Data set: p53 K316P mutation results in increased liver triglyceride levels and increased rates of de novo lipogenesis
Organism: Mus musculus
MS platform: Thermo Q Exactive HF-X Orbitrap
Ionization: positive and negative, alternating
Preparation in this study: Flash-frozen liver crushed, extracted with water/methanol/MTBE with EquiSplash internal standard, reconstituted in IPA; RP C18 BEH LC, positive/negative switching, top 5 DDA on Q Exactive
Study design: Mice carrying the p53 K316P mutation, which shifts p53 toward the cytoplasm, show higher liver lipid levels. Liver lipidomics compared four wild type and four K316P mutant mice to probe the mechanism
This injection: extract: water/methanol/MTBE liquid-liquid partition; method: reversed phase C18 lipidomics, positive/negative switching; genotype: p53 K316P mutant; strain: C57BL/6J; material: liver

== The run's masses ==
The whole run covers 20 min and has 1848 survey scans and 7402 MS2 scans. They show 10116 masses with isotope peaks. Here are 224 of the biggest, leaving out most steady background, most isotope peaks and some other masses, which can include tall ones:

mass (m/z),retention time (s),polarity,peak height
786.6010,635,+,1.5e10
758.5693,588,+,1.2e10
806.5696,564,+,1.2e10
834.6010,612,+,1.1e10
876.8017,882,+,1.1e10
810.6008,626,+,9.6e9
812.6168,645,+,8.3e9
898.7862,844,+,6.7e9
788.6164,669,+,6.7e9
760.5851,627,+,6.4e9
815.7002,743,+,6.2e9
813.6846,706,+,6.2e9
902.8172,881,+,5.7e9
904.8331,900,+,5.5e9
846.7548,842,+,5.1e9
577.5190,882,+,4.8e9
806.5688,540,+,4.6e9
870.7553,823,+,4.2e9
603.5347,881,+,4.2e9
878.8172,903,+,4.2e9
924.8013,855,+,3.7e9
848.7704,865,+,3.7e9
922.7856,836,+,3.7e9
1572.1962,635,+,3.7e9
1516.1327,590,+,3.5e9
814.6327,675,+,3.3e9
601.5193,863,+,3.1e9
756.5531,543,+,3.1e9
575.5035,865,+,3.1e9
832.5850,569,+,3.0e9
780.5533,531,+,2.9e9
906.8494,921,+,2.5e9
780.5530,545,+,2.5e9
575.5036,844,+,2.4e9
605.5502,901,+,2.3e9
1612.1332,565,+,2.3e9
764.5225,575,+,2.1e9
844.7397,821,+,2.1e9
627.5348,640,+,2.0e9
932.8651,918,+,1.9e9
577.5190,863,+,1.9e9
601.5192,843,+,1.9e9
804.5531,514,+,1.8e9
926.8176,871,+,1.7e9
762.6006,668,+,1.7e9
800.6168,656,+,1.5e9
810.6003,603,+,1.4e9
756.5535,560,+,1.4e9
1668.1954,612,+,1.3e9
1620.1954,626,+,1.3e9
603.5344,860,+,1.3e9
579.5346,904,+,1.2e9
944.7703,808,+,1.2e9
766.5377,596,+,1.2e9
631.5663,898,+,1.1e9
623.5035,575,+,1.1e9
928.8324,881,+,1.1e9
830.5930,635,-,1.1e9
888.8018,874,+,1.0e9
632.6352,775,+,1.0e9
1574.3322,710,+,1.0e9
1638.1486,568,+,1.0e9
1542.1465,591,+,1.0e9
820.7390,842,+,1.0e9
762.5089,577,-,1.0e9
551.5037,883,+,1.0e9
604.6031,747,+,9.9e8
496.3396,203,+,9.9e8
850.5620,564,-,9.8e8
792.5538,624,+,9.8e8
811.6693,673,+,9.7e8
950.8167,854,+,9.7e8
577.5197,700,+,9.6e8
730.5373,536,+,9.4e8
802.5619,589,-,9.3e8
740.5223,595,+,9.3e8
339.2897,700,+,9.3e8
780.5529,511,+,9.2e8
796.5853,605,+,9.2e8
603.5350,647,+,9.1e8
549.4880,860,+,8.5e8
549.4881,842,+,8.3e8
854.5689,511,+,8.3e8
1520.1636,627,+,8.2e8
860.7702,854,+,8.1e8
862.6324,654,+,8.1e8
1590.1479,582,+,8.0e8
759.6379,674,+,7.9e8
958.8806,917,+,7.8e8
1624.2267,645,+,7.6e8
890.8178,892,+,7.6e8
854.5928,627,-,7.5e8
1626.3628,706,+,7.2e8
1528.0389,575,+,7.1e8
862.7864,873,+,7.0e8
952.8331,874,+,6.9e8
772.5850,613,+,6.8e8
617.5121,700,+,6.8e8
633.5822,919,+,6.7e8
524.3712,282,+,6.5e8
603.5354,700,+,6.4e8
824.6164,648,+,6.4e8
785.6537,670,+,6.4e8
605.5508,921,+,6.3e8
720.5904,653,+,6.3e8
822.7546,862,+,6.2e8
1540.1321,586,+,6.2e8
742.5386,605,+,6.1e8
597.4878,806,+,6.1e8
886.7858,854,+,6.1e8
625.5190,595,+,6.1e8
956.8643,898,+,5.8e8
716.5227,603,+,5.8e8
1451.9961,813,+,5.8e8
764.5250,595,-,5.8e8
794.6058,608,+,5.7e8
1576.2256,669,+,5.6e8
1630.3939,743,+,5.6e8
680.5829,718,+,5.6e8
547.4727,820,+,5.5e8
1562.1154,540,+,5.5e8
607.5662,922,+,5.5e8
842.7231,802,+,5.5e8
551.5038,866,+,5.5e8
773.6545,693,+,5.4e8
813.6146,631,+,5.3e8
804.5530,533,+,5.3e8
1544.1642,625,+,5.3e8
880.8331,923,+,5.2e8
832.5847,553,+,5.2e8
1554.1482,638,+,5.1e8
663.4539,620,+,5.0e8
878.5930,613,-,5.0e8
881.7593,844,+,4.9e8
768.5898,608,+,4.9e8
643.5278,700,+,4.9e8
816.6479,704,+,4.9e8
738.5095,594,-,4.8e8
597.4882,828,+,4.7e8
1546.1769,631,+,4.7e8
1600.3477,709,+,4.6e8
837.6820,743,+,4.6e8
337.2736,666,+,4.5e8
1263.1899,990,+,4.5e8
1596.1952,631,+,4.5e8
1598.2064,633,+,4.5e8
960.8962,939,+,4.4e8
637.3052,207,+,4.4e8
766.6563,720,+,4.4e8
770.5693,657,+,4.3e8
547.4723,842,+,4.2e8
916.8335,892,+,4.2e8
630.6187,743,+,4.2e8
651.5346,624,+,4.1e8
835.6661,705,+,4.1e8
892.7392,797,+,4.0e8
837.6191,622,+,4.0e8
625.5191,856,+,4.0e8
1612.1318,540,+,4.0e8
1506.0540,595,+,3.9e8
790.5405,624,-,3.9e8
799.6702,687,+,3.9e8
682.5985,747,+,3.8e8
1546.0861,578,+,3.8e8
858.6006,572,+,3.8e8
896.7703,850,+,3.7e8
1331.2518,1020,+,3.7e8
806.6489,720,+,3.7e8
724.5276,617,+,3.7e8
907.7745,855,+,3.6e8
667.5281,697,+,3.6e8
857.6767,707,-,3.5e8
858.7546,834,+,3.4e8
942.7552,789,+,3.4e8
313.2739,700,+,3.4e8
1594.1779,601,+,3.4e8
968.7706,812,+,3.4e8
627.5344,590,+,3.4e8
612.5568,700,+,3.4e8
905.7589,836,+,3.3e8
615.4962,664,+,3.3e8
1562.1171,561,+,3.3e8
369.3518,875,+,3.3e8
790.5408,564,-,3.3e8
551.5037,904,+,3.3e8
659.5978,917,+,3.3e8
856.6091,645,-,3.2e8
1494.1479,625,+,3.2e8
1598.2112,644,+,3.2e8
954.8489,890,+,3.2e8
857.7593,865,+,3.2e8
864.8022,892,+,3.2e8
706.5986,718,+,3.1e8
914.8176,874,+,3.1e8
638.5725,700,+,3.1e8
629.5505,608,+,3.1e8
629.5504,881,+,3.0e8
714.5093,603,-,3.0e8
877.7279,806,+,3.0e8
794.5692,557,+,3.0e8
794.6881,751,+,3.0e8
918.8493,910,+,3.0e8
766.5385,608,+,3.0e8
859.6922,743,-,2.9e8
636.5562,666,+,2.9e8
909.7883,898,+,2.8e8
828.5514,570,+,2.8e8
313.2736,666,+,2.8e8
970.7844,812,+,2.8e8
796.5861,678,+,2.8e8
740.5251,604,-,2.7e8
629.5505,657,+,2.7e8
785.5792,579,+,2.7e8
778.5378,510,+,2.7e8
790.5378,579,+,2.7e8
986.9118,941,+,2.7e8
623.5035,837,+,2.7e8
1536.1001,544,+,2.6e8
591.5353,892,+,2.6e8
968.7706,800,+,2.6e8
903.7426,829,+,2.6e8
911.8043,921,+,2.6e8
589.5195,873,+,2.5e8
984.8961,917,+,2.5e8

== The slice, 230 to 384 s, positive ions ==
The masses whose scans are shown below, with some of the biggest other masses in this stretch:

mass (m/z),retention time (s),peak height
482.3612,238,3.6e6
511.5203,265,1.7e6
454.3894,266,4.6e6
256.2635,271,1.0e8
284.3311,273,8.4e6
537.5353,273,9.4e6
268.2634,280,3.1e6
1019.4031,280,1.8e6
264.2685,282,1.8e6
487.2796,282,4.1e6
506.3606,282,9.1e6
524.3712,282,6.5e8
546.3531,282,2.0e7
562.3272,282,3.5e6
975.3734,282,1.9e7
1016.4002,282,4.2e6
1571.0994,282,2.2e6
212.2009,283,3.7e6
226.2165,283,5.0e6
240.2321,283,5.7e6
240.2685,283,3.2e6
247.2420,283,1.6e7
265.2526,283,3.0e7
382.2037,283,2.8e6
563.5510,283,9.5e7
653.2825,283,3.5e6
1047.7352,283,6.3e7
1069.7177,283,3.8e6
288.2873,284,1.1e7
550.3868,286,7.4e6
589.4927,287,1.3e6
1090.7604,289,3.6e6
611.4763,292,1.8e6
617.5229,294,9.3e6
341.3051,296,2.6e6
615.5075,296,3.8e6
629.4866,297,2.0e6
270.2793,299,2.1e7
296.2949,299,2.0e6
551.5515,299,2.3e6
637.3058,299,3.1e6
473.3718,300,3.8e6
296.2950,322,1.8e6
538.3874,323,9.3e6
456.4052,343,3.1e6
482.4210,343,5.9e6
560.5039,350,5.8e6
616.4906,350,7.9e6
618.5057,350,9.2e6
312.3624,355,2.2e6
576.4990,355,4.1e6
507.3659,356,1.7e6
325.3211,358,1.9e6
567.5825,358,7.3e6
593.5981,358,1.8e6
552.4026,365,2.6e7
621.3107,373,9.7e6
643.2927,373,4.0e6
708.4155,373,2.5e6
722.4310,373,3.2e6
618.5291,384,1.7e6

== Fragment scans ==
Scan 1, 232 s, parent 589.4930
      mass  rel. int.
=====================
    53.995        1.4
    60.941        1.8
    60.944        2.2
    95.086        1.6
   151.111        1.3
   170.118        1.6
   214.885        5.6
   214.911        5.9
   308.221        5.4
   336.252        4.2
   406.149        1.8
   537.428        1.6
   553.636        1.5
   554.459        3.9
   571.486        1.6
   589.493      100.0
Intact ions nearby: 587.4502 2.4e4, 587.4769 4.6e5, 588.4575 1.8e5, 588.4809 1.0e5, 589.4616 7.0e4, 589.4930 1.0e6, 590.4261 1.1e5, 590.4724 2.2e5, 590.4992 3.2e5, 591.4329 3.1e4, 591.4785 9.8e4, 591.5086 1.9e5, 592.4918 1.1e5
Neutral losses: H2O to 571.486, H2O + NH3 to 554.459. By mass alone: 170.118 C9H16NO2+, 95.086 C7H11+.

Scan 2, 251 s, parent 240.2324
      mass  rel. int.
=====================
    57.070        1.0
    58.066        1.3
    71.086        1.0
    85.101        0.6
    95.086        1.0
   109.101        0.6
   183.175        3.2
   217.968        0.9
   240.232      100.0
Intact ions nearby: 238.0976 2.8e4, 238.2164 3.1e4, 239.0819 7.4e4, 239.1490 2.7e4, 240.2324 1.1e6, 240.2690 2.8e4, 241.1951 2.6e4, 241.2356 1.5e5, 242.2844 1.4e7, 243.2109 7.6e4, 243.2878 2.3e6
The ion is C15H30NO+. This scan alone may not settle the call. Estimated probability 0.98.
Annotated peaks:
  57.070 C4H9+
  58.066 C3H8N+
  71.086 C5H11+
  85.101 C6H13+
  95.086 C7H11+
  109.101 C8H13+
  183.175 C12H23O+ (loss of C3H7N)
  240.232 precursor

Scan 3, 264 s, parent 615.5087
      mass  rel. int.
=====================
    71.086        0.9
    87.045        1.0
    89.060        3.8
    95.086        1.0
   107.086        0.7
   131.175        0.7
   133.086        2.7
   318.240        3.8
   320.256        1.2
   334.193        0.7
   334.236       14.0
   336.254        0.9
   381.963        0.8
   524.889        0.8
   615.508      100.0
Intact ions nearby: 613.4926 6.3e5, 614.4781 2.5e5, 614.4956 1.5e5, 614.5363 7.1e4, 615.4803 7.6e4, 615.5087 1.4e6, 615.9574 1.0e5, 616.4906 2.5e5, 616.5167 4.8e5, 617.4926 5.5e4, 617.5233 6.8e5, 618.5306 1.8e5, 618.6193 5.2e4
Tentative composition C36H68N2NaO4+. Estimated probability 0.65.
Chance of each structure for C36H68N2O4 [M+Na]+:
  CCCCCCCCC=CCCCCCCCC(=O)NOONC(=O)CCCCCCCC=CCCCCCCCC (in silico), p=0.16
  other, p=0.84
Annotated peaks:
  71.086 C5H11+
  87.045 C4H7O2+
  95.086 C7H11+
  107.086 C8H11+
  320.256 C18H35NNaO2+
  334.236 C18H33NNaO3+
  615.508 precursor

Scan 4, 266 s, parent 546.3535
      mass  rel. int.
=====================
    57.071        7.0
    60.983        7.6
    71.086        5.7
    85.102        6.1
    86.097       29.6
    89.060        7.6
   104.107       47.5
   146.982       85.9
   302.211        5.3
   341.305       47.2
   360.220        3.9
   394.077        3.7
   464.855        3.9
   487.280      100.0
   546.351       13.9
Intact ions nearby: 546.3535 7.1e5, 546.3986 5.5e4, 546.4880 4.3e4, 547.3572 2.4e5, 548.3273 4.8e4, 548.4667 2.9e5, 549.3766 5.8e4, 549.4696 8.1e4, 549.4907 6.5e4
Ion C26H54NNaO7P+, likely [M+Na]+ of C26H54NO7P; structure open. Estimated probability 0.96. Class: Glycerophospholipids.
Annotated peaks:
  57.071 C4H9+
  71.086 C5H11+
  85.102 C6H13+
  86.097 C5H12N+
  104.107 C5H14NO+
  146.982 C2H5NaO4P+
  341.305 C21H41O3+
  487.280 C23H45NaO7P+ (loss of C3H9N)
  546.351 precursor

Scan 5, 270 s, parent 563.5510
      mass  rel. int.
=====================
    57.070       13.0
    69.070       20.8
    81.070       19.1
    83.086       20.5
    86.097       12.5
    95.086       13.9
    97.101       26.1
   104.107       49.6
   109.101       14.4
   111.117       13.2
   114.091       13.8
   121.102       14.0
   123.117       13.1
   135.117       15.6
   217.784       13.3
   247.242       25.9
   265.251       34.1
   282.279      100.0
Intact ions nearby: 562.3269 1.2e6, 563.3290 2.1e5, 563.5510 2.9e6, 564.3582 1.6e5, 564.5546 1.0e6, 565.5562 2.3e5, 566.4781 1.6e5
Tentative composition C36H71N2O2+. Estimated probability 0.72.
Annotated peaks:
  57.070 C4H9+
  69.070 C5H9+
  81.070 C6H9+
  83.086 C6H11+
  86.097 C5H12N+
  95.086 C7H11+
  97.101 C7H13+
  104.107 C5H14NO+
  109.101 C8H13+
  111.117 C8H15+
  114.091 C6H12NO+
  121.102 C9H13+
  123.117 C9H15+
  135.117 C10H15+
  282.279 C18H36NO+

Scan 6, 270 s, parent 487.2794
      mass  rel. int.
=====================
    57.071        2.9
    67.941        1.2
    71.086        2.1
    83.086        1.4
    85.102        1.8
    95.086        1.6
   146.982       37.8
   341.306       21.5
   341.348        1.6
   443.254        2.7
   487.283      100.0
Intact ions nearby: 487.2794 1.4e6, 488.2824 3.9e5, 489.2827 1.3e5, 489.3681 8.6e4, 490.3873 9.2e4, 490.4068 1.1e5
Comes out with scan 4, whose fragments include this mass, so it may be a piece formed before the scan. Without that clue: Ion C23H45NaO7P+, likely [M+Na]+ of C23H45O7P; structure open. Estimated probability 0.89. Class: Glycerophospholipids.
Chance of each structure for C23H45O7P [M+Na]+:
  CCCCCCCCCCCCCCCCCC(=O)OCC(O)COP1(=O)OCCO1 (in silico), p=0.19
  other, p=0.81
Annotated peaks:
  57.071 C4H9+
  71.086 C5H11+
  85.102 C6H13+
  95.086 C7H11+
  146.982 C2H5NaO4P+
  341.306 C21H41O3+
  443.254 C21H41NaO6P+ (loss of C2H4O)
  487.283 precursor

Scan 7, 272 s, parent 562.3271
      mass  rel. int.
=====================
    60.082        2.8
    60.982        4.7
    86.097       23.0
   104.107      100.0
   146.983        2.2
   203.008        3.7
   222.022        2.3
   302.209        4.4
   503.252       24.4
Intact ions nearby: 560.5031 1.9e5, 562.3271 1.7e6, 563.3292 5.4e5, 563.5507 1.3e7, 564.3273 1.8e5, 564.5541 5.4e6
Appears at about the same time as scan 4, and the two masses fit one molecule, C26H54NO7P, as [M+Na]+ there and [M+K]+ here. Tentatively the lipid LPC 18:0 (C26H54NO7P, [M+K]+). Estimated probability 0.56.
Annotated peaks:
  86.097 C5H12N+
  104.107 C5H14NO+

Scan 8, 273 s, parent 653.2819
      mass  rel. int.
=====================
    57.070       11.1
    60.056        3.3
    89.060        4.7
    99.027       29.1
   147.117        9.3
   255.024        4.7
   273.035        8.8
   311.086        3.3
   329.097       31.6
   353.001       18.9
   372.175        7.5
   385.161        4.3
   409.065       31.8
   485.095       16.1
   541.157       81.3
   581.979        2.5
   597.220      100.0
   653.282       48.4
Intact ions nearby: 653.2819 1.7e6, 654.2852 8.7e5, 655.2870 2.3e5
Neutral losses: C4H8 to 597.220. By mass alone: 147.117 C11H15+, 57.070 C4H9+. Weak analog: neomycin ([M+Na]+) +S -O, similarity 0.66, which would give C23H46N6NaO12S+.

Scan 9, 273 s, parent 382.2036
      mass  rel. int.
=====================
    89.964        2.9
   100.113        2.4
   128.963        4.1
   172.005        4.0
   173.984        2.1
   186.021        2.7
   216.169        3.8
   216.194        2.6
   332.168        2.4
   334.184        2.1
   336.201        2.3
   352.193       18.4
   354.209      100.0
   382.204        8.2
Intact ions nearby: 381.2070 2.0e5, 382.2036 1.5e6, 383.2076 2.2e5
Neutral losses: CO to 354.209, CH2O to 352.193.

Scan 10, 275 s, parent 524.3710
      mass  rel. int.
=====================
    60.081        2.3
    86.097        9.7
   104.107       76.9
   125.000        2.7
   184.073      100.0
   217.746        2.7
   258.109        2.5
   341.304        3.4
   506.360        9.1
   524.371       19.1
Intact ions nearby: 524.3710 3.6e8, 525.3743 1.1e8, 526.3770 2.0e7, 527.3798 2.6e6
Elutes with scan 7, and the two masses fit one molecule, C26H54NO7P, as [M+K]+ there and [M+H]+ here. LPC 18:0, C26H54NO7P, [M+H]+; lysophosphatidylcholine by its class-specific fragments.
Annotated peaks:
  86.097 C5H12N+
  104.107 C5H14NO+
  184.073 C5H15NO4P+
  524.371 precursor

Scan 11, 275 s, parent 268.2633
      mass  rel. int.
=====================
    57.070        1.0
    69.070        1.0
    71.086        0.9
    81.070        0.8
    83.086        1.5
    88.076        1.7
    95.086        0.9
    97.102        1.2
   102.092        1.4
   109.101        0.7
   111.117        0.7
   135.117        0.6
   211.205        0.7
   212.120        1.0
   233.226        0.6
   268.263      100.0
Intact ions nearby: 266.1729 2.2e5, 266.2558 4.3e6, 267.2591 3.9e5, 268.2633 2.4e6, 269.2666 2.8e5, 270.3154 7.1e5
The ion is C17H34NO+. This scan alone may not settle the call. Estimated probability 0.95.
Annotated peaks:
  57.070 C4H9+
  69.070 C5H9+
  71.086 C5H11+
  81.070 C6H9+
  83.086 C6H11+
  88.076 C4H10NO+
  95.086 C7H11+
  97.102 C7H13+
  102.092 C5H12NO+
  109.101 C8H13+
  111.117 C8H15+
  135.117 C10H15+
  268.263 precursor

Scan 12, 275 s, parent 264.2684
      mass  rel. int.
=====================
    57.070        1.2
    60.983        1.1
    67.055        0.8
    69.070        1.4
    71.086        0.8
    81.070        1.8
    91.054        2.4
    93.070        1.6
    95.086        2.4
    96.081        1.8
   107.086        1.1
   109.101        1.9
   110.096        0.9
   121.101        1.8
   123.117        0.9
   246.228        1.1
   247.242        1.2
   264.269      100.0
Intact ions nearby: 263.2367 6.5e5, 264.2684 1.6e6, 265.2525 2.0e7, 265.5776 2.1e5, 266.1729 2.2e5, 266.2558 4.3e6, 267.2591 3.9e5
The ion is C18H34N+. Possibly formed in the source. Estimated probability 0.99.
Annotated peaks:
  57.070 C4H9+
  67.055 C5H7+
  69.070 C5H9+
  71.086 C5H11+
  81.070 C6H9+
  91.054 C7H7+
  93.070 C7H9+
  95.086 C7H11+
  96.081 C6H10N+
  107.086 C8H11+
  109.101 C8H13+
  110.096 C7H12N+
  121.101 C9H13+
  123.117 C9H15+
  247.242 C18H31+ (loss of NH3)
  264.269 precursor

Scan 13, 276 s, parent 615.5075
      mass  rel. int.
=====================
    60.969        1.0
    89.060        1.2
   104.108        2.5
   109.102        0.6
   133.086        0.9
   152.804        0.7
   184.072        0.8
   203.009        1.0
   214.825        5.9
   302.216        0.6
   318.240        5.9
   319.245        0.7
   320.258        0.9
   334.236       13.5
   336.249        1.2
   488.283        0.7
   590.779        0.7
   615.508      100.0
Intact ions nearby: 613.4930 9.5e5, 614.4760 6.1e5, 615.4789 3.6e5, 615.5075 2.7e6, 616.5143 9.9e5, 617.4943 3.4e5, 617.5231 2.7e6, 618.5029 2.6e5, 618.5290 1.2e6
Tentative composition C36H68N2NaO4+. Estimated probability 0.65.
Chance of each structure for C36H68N2O4 [M+Na]+:
  CCCCCCCCC=CCCCCCCCC(=O)NOONC(=O)CCCCCCCC=CCCCCCCCC (in silico), p=0.16
  other, p=0.84
Annotated peaks:
  104.108 C5H14NO+
  109.102 C8H13+
  320.258 C18H35NNaO2+
  334.236 C18H33NNaO3+
  615.508 precursor

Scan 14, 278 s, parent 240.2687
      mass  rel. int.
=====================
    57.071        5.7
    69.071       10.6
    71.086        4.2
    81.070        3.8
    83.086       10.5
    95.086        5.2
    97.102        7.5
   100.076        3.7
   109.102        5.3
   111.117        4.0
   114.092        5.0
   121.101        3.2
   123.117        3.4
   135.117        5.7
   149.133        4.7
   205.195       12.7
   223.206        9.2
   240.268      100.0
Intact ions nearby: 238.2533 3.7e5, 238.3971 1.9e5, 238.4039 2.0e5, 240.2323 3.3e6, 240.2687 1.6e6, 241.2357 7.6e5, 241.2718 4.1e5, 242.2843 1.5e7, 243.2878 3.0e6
Ion C16H34N+, likely [M+H]+ of C16H33N; structure open. The spectrum may be mixed.

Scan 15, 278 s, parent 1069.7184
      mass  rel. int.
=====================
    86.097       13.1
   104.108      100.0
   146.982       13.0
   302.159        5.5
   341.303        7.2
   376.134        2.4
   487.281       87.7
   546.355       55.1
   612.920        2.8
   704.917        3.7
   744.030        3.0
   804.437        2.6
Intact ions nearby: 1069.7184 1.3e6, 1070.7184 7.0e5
Elutes with scan 10, and together they fit one molecule, C26H54NO7P, as [M+H]+ there and [2M+Na]+ here. The ion is then C52H108N2NaO14P2+.
Annotated peaks:
  86.097 C5H12N+
  104.108 C5H14NO+
  146.982 C2H5NaO4P+
  302.159 C12H25NNaO6+

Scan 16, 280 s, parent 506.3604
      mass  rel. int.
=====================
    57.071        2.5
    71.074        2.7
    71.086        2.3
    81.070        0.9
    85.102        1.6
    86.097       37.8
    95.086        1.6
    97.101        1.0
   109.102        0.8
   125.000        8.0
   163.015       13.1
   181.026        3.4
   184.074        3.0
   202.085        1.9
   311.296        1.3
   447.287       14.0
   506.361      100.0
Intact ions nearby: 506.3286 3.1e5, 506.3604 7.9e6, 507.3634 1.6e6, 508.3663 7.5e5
Elutes with scan 10, and together they fit one molecule, C26H54NO7P, as [M+H]+ there and [M+H-H2O]+ here. That would make the ion C26H53NO6P+.
Annotated peaks:
  57.071 C4H9+
  71.086 C5H11+
  85.102 C6H13+
  86.097 C5H12N+
  95.086 C7H11+
  125.000 C2H6O4P+
  163.015 C5H8O4P+
  181.026 C5H10O5P+
  184.074 C5H15NO4P+
  202.085 C5H17NO5P+
  447.287 C23H44O6P+ (loss of C3H9N)
  506.361 precursor

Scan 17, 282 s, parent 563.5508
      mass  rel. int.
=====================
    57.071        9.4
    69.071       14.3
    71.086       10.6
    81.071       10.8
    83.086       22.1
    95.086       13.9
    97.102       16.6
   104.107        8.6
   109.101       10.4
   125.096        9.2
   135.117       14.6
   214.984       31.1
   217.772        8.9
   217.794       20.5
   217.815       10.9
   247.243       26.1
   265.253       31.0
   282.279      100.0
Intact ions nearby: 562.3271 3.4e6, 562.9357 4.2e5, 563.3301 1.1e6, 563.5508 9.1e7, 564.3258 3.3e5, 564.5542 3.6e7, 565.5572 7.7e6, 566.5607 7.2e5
The ion is C36H71N2O2+. Estimated probability 0.94. Class: Fatty Acyls.
Annotated peaks:
  57.071 C4H9+
  69.071 C5H9+
  71.086 C5H11+
  81.071 C6H9+
  83.086 C6H11+
  95.086 C7H11+
  97.102 C7H13+
  104.107 C5H14NO+
  109.101 C8H13+
  125.096 C8H13O+
  135.117 C10H15+
  247.243 C18H31+
  265.253 C18H33O+
  282.279 C18H36NO+

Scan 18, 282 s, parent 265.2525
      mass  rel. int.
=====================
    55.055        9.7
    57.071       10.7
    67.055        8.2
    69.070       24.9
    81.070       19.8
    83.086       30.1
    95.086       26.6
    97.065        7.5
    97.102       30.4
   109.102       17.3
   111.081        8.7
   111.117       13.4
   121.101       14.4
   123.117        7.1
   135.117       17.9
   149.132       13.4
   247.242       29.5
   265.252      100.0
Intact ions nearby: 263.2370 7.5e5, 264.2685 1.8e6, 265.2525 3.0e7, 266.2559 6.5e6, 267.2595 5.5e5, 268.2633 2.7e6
Comes out with scan 17, whose fragments include this mass, so it may be a piece formed before the scan. Going by this scan only: The ion is C18H33O+. Estimated probability 1.00. Class: Fatty Acyls.
Annotated peaks:
  55.055 C4H7+
  57.071 C4H9+
  67.055 C5H7+
  69.070 C5H9+
  81.070 C6H9+
  83.086 C6H11+
  95.086 C7H11+
  97.065 C6H9O+
  97.102 C7H13+
  109.102 C8H13+
  111.081 C7H11O+
  111.117 C8H15+
  121.101 C9H13+
  123.117 C9H15+
  135.117 C10H15+
  149.132 C11H17+
  265.252 precursor

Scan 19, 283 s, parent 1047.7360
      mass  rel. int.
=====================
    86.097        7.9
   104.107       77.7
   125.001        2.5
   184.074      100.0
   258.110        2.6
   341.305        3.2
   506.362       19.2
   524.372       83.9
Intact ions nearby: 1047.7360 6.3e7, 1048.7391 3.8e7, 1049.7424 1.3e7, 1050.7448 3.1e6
Appears at about the same time as scan 10, and together they fit one molecule, C26H54NO7P, as [M+H]+ there and [2M+H]+ here. That would make the ion C52H109N2O14P2+.
Annotated peaks:
  86.097 C5H12N+
  104.107 C5H14NO+
  184.074 C5H15NO4P+
  506.362 C26H53NO6P+

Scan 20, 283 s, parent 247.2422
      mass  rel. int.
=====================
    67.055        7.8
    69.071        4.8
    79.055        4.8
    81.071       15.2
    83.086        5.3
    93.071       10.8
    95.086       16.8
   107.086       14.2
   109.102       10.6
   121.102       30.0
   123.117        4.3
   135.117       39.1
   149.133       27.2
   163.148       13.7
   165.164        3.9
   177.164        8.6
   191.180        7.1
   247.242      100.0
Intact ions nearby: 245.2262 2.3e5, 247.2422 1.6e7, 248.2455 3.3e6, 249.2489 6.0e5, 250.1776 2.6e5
The ion is C18H31+. Estimated probability 1.00.
Annotated peaks:
  67.055 C5H7+
  69.071 C5H9+
  79.055 C6H7+
  81.071 C6H9+
  83.086 C6H11+
  93.071 C7H9+
  95.086 C7H11+
  107.086 C8H11+
  109.102 C8H13+
  121.102 C9H13+
  123.117 C9H15+
  135.117 C10H15+
  149.133 C11H17+ (loss of C7H14)
  163.148 C12H19+ (loss of C6H12)
  165.164 C12H21+ (loss of C6H10)
  177.164 C13H21+ (loss of C5H10)
  191.180 C14H23+ (loss of C4H8)
  247.242 precursor

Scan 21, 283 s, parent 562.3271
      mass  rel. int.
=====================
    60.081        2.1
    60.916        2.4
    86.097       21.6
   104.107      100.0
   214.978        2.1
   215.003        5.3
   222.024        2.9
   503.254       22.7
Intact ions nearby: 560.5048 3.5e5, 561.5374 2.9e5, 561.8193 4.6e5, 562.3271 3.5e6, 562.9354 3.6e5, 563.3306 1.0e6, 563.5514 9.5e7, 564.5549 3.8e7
Appears at about the same time as scan 10, and the two masses fit one molecule, C26H54NO7P, as [M+H]+ there and [M+K]+ here. Tentatively the lipid LPC 18:0 (C26H54NO7P, [M+K]+). Estimated probability 0.56.
Annotated peaks:
  86.097 C5H12N+
  104.107 C5H14NO+
  503.254 C23H45KO7P+ (loss of C3H9N)

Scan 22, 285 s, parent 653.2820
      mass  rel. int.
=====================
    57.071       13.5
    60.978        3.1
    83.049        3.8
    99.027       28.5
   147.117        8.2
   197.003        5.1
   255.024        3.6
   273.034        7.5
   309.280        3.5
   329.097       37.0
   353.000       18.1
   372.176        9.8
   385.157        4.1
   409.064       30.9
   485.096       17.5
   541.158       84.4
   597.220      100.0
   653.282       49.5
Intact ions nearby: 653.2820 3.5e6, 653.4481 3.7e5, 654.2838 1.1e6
Neutral losses: C4H8 to 597.220. By mass alone: 57.071 C4H9+. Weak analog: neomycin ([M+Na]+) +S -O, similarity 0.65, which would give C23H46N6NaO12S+.

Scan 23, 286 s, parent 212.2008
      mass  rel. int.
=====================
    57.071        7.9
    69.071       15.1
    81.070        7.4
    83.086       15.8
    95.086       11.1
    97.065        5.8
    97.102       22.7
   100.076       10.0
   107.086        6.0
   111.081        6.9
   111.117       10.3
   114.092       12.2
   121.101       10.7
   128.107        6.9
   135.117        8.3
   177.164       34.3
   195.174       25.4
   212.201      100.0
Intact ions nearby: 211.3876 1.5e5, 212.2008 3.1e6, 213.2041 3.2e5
The ion is C13H26NO+. Estimated probability 1.00.
Annotated peaks:
  57.071 C4H9+
  69.071 C5H9+
  81.070 C6H9+
  83.086 C6H11+
  95.086 C7H11+
  97.065 C6H9O+
  97.102 C7H13+
  100.076 C5H10NO+
  107.086 C8H11+
  111.081 C7H11O+
  111.117 C8H15+
  114.092 C6H12NO+ (loss of C7H14)
  128.107 C7H14NO+ (loss of C6H12)
  135.117 C10H15+
  177.164 C13H21+ (loss of H2O + NH3)
  195.174 C13H23O+ (loss of NH3)
  212.201 precursor

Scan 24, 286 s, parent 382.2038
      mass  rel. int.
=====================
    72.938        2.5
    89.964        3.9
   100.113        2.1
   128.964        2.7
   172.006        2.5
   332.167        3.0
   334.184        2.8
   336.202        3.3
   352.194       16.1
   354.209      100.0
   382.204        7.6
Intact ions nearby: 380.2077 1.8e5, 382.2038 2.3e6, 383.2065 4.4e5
Neutral losses: CO to 354.209, CH2O to 352.194.

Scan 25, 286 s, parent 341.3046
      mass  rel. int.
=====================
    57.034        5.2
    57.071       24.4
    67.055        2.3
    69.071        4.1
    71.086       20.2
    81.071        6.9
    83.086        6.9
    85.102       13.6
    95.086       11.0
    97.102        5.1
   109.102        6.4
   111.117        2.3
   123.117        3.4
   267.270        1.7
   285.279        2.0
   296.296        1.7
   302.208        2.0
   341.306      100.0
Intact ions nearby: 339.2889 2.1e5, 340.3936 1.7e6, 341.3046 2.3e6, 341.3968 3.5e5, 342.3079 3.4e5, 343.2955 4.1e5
Lipid MG 18:0 (C21H42O4, [M+H-H2O]+); chains and positions are not fixed. Estimated probability 0.91.
Annotated peaks:
  57.034 C3H5O+
  57.071 C4H9+
  67.055 C5H7+
  69.071 C5H9+
  71.086 C5H11+
  81.071 C6H9+
  83.086 C6H11+
  85.102 C6H13+
  95.086 C7H11+
  97.102 C7H13+
  109.102 C8H13+
  111.117 C8H15+
  123.117 C9H15+
  267.270 C18H35O+ (loss of C3H6O2)
  285.279 C18H37O2+ (loss of C3H4O)
  341.306 precursor

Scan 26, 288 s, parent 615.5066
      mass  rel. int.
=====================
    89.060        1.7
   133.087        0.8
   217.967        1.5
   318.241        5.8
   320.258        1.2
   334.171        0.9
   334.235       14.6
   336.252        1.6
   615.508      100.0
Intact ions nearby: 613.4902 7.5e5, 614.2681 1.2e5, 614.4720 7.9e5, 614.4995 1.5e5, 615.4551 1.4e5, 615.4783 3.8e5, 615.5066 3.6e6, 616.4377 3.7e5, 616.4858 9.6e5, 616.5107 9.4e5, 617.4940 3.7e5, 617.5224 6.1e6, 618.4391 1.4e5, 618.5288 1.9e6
Tentative composition C36H68N2NaO4+. Estimated probability 0.65.
Chance of each structure for C36H68N2O4 [M+Na]+:
  CCCCCCCCC=CCCCCCCCC(=O)NOONC(=O)CCCCCCCC=CCCCCCCCC (in silico), p=0.16
  other, p=0.84
Annotated peaks:
  318.241 C18H33NNaO2+
  320.258 C18H35NNaO2+
  334.235 C18H33NNaO3+
  336.252 C18H35NNaO3+
  615.508 precursor

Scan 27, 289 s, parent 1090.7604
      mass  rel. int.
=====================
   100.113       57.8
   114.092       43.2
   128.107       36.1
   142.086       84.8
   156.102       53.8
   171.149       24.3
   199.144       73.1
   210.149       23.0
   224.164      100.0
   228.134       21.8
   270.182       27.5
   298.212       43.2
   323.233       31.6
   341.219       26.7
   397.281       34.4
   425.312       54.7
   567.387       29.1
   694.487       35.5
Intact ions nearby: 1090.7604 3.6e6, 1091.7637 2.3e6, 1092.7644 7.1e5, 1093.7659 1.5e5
Ion C55H100N11O11+, likely [M+H]+ of C55H99N11O11; structure open. Estimated probability 0.78.
Chance of each structure for C55H99N11O11 [M+H]+:
  CCC1NC(=O)CN(C)C(=O)C(C(C)C)N(C)C(=O)C(CC(C)C)N(C)C(=O)C(CC(C)C)N(C)C(=O)C(C)NC(=O)C(C)NC(=O)C(CC(C)C)N(C)C(=O)C(C(C)C)NC(=O)C(CC(C)C)N(C)C(=O)CN(C)C1=O, p=0.17
  other, p=0.83
Annotated peaks:
  100.113 C6H14N+
  114.092 C6H12NO+
  128.107 C7H14NO+
  142.086 C7H12NO2+
  156.102 C8H14NO2+
  199.144 C10H19N2O2+
  210.149 C12H20NO2+
  224.164 C11H20N4O+•
  228.134 C10H18N3O3+
  270.182 C13H24N3O3+
  298.212 C13H26N6O2+•

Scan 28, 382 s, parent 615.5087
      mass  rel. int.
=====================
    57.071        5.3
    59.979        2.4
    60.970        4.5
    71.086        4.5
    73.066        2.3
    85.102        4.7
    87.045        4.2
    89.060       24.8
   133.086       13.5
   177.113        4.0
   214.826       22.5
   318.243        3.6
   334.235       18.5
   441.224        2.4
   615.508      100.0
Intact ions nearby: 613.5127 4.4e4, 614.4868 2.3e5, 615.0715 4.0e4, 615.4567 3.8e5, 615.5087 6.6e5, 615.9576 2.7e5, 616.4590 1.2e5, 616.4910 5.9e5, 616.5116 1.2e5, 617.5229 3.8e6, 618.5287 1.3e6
By mass alone: 133.086 C6H13O3+, 89.060 C4H9O2+, 87.045 C4H7O2+, 85.102 C6H13+, 71.086 C5H11+, 57.071 C4H9+. Commonly read as 133.086 (polyethylene glycol unit), 89.060 (polyethylene glycol unit), though other structures fit. The spectrum may be mixed.

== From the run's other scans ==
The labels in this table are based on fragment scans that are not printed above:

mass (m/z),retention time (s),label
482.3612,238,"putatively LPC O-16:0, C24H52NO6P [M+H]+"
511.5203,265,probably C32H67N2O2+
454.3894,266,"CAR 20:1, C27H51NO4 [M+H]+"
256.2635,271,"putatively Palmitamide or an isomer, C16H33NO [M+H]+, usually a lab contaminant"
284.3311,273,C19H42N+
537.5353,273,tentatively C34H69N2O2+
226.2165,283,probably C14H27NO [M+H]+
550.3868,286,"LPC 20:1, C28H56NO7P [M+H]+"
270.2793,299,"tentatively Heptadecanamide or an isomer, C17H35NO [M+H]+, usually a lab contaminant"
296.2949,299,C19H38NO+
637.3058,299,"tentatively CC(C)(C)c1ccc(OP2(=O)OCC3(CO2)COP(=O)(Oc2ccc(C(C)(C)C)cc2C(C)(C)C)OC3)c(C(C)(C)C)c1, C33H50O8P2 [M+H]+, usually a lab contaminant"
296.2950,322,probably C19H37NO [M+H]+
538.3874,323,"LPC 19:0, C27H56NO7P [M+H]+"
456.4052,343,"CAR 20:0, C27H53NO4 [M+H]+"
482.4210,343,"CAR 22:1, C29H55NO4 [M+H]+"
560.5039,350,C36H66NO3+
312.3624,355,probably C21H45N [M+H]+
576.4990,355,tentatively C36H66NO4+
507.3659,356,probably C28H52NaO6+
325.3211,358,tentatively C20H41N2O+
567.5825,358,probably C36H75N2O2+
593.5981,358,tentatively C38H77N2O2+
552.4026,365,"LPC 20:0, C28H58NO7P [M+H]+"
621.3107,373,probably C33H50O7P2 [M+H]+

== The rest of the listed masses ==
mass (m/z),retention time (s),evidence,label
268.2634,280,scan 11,probably C17H34NO+
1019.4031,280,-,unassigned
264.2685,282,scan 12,C18H34N+
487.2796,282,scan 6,probably C23H45O7P [M+Na]+
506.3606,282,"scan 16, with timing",probably [M+H-H2O]+ of the molecule that gives 524.3712 (LPC 18:0)
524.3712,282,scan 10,"LPC 18:0, C26H54NO7P [M+H]+"
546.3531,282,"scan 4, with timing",probably [M+Na]+ of the molecule that gives 524.3712 (LPC 18:0)
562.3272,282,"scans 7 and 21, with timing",probably [M+K]+ of the molecule that gives 524.3712 (LPC 18:0)
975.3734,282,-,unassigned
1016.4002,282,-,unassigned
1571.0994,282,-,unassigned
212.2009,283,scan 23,C13H26NO+
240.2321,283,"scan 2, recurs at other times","probably C15H30NO+ (perhaps background, or a peak's tail)"
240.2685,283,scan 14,probably C16H33N [M+H]+ (the spectrum may be mixed)
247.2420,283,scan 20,C18H31+
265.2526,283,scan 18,C18H33O+
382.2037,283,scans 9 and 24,unassigned
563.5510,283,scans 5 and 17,tentatively C36H71N2O2+
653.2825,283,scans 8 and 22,unassigned
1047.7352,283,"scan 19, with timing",probably [2M+H]+ of the molecule that gives 524.3712 (LPC 18:0)
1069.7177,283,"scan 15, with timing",probably [2M+Na]+ of the molecule that gives 524.3712 (LPC 18:0)
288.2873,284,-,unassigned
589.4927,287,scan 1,unassigned
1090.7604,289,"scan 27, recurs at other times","probably C55H99N11O11 [M+H]+ (perhaps background, or a peak's tail)"
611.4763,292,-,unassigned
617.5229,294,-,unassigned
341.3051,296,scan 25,"MG 18:0, C21H42O4 [M+H-H2O]+"
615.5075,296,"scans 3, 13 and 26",tentatively C36H68N2NaO4+
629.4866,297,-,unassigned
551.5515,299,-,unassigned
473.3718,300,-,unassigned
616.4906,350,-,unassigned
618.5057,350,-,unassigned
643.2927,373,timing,probably [M+Na]+ of the molecule that gives 621.3107 (C33H50O7P2)
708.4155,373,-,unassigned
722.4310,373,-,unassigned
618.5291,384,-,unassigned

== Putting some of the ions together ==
- At 282 s, 6 masses probably come from one molecule, LPC 18:0 (C26H54NO7P): 524.3712 [M+H]+, 546.3531 [M+Na]+, 562.3272 [M+K]+, 506.3606 [M+H-H2O]+, 1047.7352 [2M+H]+ and 1069.7177 [2M+Na]+.
- At 373 s, 2 masses probably come from one molecule, C33H50O7P2: 621.3107 [M+H]+ and 643.2927 [M+Na]+.